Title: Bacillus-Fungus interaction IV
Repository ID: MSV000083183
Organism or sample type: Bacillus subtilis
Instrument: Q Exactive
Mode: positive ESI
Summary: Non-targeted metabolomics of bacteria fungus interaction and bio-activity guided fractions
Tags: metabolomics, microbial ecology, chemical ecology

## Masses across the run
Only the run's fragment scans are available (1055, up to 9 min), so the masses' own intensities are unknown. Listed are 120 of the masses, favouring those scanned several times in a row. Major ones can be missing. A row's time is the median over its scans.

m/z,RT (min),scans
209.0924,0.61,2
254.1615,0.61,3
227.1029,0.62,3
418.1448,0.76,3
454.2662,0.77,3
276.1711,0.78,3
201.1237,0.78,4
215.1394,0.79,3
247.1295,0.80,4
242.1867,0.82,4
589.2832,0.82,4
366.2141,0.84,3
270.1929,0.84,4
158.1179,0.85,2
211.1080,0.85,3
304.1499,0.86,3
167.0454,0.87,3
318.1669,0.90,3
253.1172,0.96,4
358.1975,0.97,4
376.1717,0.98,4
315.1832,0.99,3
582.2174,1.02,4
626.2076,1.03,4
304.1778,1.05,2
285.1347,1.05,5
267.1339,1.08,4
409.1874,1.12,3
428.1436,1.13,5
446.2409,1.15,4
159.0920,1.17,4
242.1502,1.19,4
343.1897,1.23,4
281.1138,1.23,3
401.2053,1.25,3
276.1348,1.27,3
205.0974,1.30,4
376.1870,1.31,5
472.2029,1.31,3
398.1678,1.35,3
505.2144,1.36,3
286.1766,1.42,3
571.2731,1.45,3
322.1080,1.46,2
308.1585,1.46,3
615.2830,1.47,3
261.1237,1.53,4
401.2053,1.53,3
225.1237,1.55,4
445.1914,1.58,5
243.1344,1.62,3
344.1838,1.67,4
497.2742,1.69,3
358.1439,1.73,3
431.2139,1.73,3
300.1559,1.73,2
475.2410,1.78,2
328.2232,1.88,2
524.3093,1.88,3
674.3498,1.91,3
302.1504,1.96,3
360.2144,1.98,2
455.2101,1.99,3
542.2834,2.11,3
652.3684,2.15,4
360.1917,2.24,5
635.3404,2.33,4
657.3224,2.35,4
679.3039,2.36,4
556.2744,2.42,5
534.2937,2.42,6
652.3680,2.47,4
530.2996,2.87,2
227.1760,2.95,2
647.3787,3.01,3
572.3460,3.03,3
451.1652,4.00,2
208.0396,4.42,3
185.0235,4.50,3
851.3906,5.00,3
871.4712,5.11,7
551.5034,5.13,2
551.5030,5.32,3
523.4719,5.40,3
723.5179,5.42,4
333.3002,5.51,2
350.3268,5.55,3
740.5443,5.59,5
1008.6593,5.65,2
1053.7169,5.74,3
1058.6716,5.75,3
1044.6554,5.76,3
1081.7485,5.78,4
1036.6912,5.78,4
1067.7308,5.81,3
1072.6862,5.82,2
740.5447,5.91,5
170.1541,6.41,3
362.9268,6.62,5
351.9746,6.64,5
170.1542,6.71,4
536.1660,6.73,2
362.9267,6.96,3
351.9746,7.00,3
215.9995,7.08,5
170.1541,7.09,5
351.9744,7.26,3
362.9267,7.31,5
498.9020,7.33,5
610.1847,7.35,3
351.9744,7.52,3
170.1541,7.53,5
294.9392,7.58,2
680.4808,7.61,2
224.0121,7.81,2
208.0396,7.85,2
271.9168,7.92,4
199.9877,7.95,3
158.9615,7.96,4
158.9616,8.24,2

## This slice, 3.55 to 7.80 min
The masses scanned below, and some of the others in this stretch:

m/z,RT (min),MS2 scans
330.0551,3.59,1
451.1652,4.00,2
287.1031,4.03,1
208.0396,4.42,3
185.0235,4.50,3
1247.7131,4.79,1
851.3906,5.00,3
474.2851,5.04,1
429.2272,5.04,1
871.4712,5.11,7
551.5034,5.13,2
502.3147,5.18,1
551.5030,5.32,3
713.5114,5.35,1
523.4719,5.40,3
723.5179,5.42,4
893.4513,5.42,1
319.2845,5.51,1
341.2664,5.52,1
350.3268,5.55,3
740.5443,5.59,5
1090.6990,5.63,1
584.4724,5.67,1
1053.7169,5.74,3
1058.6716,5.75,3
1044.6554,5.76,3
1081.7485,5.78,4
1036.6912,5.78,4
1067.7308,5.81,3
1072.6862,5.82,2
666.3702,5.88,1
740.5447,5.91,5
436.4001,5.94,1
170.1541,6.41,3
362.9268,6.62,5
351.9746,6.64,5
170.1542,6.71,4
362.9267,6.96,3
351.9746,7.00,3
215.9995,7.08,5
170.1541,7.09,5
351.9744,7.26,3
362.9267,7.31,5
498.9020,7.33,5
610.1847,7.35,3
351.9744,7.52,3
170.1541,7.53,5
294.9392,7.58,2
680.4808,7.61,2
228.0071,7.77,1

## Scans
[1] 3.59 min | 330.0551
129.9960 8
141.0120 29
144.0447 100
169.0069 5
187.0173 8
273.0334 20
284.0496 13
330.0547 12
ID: [M+H]+ of C15H11N3O4S, probably Indolokine A3, O=C(O)CNC(=O)c1csc(C(=O)c2c[nH]c3ccccc23)n1. Class: Carboxylic acids and derivatives.
Possible structures for C15H11N3O4S [M+H]+ (probability): Indolokine A3, O=C(O)CNC(=O)c1csc(C(=O)c2c[nH]c3ccccc23)n1 0.78; other 0.22
Assigned peaks: 129.9960 C4H4NO2S+; 141.0120 C5H5N2OS+; 144.0447 C9H6NO+ (*C(=O)c1c[nH]c2ccccc12); 169.0069 C6H5N2O2S+; 273.0334 C13H9N2O3S+ loss of C2H3NO; 284.0496 C14H10N3O2S+ loss of CH2O2; 330.0547 precursor

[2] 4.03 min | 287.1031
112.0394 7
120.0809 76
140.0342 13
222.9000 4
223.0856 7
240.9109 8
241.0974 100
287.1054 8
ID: [M+H]+ of C15H14N2O4; best candidate, uncertain: O=C(NC(Cc1ccccc1)C(=O)O)c1ncccc1O. Class: Carboxylic acids and derivatives.
Possible structures for C15H14N2O4 [M+H]+ (probability): O=C(NC(Cc1ccccc1)C(=O)O)c1ncccc1O 0.69; other 0.31
Assigned peaks: 112.0394 C5H6NO2+; 120.0809 C8H10N+; 140.0342 C6H6NO3+; 241.0974 C14H13N2O2+ loss of CH2O2; 287.1054 precursor

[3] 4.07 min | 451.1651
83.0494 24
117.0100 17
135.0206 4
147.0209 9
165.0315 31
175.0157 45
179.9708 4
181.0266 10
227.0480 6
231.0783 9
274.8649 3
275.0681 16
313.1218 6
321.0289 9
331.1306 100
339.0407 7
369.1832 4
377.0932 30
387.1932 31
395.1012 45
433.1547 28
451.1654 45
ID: Best ion formula, uncertain: C19H33O8P2+.
Assigned peaks: 83.0494 C5H7O+; 135.0206 C4H8O3P+; 147.0209 C5H8O3P+; 165.0315 C5H10O4P+; 175.0157 C6H8O4P+; 181.0266 C5H10O5P+; 227.0480 C10H12O4P+; 231.0783 C10H16O4P+; 313.1218 C15H22O5P+; 321.0289 C11H15O7P2+; 339.0407 C11H17O8P2+; 377.0932 C15H23O7P2+ loss of C4H10O; 395.1012 C15H25O8P2+ loss of C4H8; 433.1547 C19H31O7P2+ loss of H2O; 451.1654 precursor

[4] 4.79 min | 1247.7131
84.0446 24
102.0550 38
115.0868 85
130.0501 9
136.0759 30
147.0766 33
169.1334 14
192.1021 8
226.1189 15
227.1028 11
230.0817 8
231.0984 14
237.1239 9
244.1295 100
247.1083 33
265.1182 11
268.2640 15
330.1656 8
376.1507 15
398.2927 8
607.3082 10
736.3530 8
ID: Fragments with one fitting formula: 147.0766 C5H11N2O3+, 136.0759 C8H10NO+, 130.0501 C5H8NO3+, 115.0868 C5H11N2O+, 102.0550 C4H8NO2+, 84.0446 C4H6NO+. Possible markers: 136.0759 (tyrosine immonium), 84.0446 (glutamate or glutamine fragment).

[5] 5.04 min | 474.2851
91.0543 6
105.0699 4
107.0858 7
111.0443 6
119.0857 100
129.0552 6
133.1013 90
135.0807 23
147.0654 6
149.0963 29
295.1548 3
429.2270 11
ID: Best ion formula, uncertain: C27H40NO6+.
Assigned peaks: 91.0543 C7H7+; 105.0699 C8H9+; 107.0858 C8H11+; 111.0443 C6H7O2+; 119.0857 C9H11+; 129.0552 C6H9O3+; 133.1013 C10H13+; 135.0807 C9H11O+; 147.0654 C6H11O4+; 149.0963 C10H13O+; 429.2270 C25H33O6+ loss of C2H7N

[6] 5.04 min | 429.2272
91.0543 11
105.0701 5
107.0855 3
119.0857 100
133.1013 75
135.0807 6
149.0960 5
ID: The ion is C25H33O6+. A better scan would help confirm this.
Assigned peaks: 91.0543 C7H7+; 105.0701 C8H9+; 119.0857 C9H11+; 133.1013 C10H13+; 135.0807 C9H11O+; 149.0960 C10H13O+

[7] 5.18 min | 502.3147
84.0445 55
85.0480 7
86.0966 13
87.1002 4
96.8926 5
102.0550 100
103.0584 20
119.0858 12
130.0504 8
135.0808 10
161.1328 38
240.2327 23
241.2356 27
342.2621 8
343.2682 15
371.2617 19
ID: Fragments with one fitting formula: 161.1328 C12H17+, 135.0808 C9H11O+, 130.0504 C5H8NO3+, 119.0858 C9H11+, 102.0550 C4H8NO2+, 86.0966 C5H12N+, 84.0445 C4H6NO+. Possible markers: 84.0445 (glutamate or glutamine fragment).

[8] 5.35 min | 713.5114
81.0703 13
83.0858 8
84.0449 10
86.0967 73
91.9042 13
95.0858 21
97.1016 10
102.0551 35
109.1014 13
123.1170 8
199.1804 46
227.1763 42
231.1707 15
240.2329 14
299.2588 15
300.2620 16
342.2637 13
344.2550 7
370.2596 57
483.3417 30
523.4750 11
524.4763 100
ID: Ion C37H69N4O9+, likely [M+H]+ of C37H68N4O9; structure open. Class: Carboxylic acids and derivatives.
Possible structures for C37H68N4O9 [M+H]+ (probability): Gageotetrin C, CCC(C)CC(C)CCCCC(O)CC(=O)NC(CCC(=O)O)C(=O)NC(CC(C)C)C(=O)NC(CC(C)C)C(=O)NC(CC(C)C)C(=O)O 0.06; CCC(C)CC(C)CCCCCC(O)CC(=O)NC(CCC(=O)O)C(=O)NC(CC(C)C)C(=O)NC(CC(C)C)C(=O)NC(C(=O)O)C(C)C (in silico) 0.04; CCC(C)CCCCCCCCC(O)CC(=O)NC(CCC(=O)O)C(=O)NC(CC(C)C)C(=O)NC(CC(C)C)C(=O)NC(C(=O)O)C(C)C (in silico) 0.03; other 0.87
Assigned peaks: 81.0703 C6H9+; 83.0858 C6H11+; 84.0449 C4H6NO+; 86.0967 C5H12N+; 95.0858 C7H11+; 97.1016 C7H13+; 102.0551 C4H8NO2+; 109.1014 C8H13+; 123.1170 C9H15+; 199.1804 C11H23N2O+; 227.1763 C12H23N2O2+; 231.1707 C11H23N2O3+; 240.2329 C15H30NO+; 299.2588 C18H35O3+; 342.2637 C19H36NO4+; 344.2550 C17H34N3O4+; 370.2596 C20H36NO5+; 483.3417 C26H47N2O6+

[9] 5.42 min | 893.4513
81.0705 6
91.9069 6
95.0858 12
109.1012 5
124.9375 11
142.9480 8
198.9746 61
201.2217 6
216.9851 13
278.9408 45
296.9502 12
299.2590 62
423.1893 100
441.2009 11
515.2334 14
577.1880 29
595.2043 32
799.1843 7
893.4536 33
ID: Fragments with one fitting formula: 109.1012 C8H13+, 95.0858 C7H11+, 81.0705 C6H9+.

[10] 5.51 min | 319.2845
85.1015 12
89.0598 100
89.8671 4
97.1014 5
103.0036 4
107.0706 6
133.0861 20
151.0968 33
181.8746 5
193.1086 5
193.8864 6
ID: Tentative: Triethylene Glycol Monododecyl Ether (C18H38O4, [M+H]+), CCCCCCCCCCCCOCCOCCOCCO, or a close isomer. Chain, branch and double-bond positions are not determined.
Assigned peaks: 85.1015 C6H13+; 97.1014 C7H13+; 107.0706 C4H11O3+; 151.0968 C6H15O4+

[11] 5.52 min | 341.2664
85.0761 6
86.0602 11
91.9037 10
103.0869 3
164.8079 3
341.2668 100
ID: Comes out with scan 10, and the two masses fit one molecule, C18H38O4, as [M+H]+ there and [M+Na]+ here. The ion is then C18H38NaO4+.

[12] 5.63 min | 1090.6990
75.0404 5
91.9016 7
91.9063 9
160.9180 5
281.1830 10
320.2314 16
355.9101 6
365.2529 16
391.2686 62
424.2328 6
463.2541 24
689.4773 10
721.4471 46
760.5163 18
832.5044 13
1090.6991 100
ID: Best ion formula, uncertain: C54H97N7NaO14+. This ion alone may not settle the call.
Assigned peaks: 320.2314 C16H31N3NaO2+; 1090.6991 precursor

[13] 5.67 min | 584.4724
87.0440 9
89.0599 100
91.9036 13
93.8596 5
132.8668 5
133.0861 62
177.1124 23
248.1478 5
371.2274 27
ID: [M+NH4]+ of C30H62O9; a weak lead is CCCCCCCCCCCCCCOCCOCCOCCOCCOCCOCCOCCOCCO or something close to it. Class: Organooxygen compounds.
Assigned peaks: 87.0440 C4H7O2+; 89.0599 C4H9O2+; 133.0861 C6H13O3+; 177.1124 C8H17O4+; 371.2274 C16H35O9+

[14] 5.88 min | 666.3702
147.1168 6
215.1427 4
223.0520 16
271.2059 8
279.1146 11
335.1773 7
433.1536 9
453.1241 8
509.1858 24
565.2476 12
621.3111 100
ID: Losses from the precursor: C2H7N to 621.3111. Fragments with one fitting formula: 147.1168 C11H15+. Ranked ion formulas (unconfirmed): C35H58NO7P2+, score 0.12.

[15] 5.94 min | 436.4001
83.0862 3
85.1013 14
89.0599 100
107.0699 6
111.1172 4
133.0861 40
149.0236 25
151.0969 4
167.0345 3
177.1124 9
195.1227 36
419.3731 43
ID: Likely 2-[2-[2-(2-hexadecoxyethoxy)ethoxy]ethoxy]ethanol, CCCCCCCCCCCCCCCCOCCOCCOCCOCCO or a close isomer (C24H50O5, [M+NH4]+). Class: Organooxygen compounds.
Assigned peaks: 85.1013 C6H13+; 107.0699 C4H11O3+; 111.1172 C8H15+; 151.0969 C6H15O4+; 195.1227 C8H19O5+; 419.3731 C24H51O5+ loss of NH3

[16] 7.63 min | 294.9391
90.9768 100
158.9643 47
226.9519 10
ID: Likely salt cluster ion.

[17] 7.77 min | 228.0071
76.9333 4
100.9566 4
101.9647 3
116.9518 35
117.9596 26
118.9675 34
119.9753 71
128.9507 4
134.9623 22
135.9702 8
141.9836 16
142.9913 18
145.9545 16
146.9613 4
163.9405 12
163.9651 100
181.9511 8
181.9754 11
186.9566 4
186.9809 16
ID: Likely inorganic or metal-containing ion.

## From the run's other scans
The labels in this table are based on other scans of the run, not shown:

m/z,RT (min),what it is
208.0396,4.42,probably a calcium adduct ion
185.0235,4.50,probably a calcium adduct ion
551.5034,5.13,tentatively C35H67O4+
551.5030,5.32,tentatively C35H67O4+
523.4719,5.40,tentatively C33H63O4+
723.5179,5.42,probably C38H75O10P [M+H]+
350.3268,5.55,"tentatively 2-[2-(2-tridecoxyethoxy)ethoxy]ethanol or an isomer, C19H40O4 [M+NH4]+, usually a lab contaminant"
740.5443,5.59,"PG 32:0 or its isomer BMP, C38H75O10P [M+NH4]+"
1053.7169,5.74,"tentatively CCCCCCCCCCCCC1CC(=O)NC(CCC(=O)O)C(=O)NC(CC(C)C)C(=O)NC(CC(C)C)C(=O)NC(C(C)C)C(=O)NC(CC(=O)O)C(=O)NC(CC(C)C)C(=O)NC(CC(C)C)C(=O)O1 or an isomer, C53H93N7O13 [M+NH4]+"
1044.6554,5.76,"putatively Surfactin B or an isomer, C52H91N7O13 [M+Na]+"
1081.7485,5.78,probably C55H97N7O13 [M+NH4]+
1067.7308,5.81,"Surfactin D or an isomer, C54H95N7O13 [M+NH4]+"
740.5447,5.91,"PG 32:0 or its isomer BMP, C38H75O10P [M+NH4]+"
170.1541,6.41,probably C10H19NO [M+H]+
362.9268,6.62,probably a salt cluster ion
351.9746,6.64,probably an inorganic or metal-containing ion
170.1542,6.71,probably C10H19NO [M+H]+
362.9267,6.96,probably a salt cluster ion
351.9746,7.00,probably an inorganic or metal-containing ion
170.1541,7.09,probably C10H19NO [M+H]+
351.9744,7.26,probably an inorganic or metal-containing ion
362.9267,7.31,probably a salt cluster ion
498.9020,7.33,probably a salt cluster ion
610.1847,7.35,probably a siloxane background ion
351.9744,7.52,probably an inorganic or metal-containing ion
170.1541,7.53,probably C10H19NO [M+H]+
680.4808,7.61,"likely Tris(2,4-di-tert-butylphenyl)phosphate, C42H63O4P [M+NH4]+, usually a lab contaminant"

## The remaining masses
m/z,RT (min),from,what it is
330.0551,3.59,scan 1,"likely Indolokine A3, C15H11N3O4S [M+H]+"
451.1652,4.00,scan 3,tentatively C19H33O8P2+
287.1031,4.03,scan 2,"tentatively O=C(NC(Cc1ccccc1)C(=O)O)c1ncccc1O, C15H14N2O4 [M+H]+"
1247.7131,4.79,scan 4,not assigned
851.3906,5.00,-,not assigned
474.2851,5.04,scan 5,tentatively C27H40NO6+
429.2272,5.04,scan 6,probably C25H33O6+
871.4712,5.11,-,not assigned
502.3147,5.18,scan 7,not assigned
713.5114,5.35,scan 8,probably C37H68N4O9 [M+H]+
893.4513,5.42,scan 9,not assigned
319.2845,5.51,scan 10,"tentatively Triethylene Glycol Monododecyl Ether or an isomer, C18H38O4 [M+H]+, usually a lab contaminant"
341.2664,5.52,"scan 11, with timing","probably [M+Na]+ of the molecule that gives 319.2845 (tentatively Triethylene Glycol Monododecyl Ether or an isomer), usually a lab contaminant"
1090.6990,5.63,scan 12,tentatively C54H97N7NaO14+
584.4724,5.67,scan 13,"tentatively CCCCCCCCCCCCCCOCCOCCOCCOCCOCCOCCOCCOCCO or an isomer, C30H62O9 [M+NH4]+, usually a lab contaminant"
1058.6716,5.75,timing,probably [M+Na]+ of the molecule that gives 1053.7169 (C53H93N7O13)
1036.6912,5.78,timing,probably [M+H]+ of the molecule that gives 1053.7169 (C53H93N7O13)
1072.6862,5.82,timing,probably [M+Na]+ of the molecule that gives 1067.7308 (Surfactin D or an isomer)
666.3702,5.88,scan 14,not assigned
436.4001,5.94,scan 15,"likely 2-[2-[2-(2-hexadecoxyethoxy)ethoxy]ethoxy]ethanol or an isomer, C24H50O5 [M+NH4]+, usually a lab contaminant"
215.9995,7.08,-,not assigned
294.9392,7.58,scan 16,probably a salt cluster ion
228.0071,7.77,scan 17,probably an inorganic or metal-containing ion

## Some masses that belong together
- At 5.51 min, 2 masses probably come from one molecule, tentatively Triethylene Glycol Monododecyl Ether or an isomer (C18H38O4), usually a lab contaminant: 319.2845 [M+H]+ and 341.2664 [M+Na]+.
- At 5.74 min, 3 masses probably come from one molecule, tentatively CCCCCCCCCCCCC1CC(=O)NC(CCC(=O)O)C(=O)NC(CC(C)C)C(=O)NC(CC(C)C)C(=O)NC(C(C)C)C(=O)NC(CC(=O)O)C(=O)NC(CC(C)C)C(=O)NC(CC(C)C)C(=O)O1 or an isomer (C53H93N7O13): 1053.7169 [M+NH4]+, 1036.6912 [M+H]+ and 1058.6716 [M+Na]+.
- At 5.81 min, 2 masses probably come from one molecule, Surfactin D or an isomer (C54H95N7O13): 1067.7308 [M+NH4]+ and 1072.6862 [M+Na]+.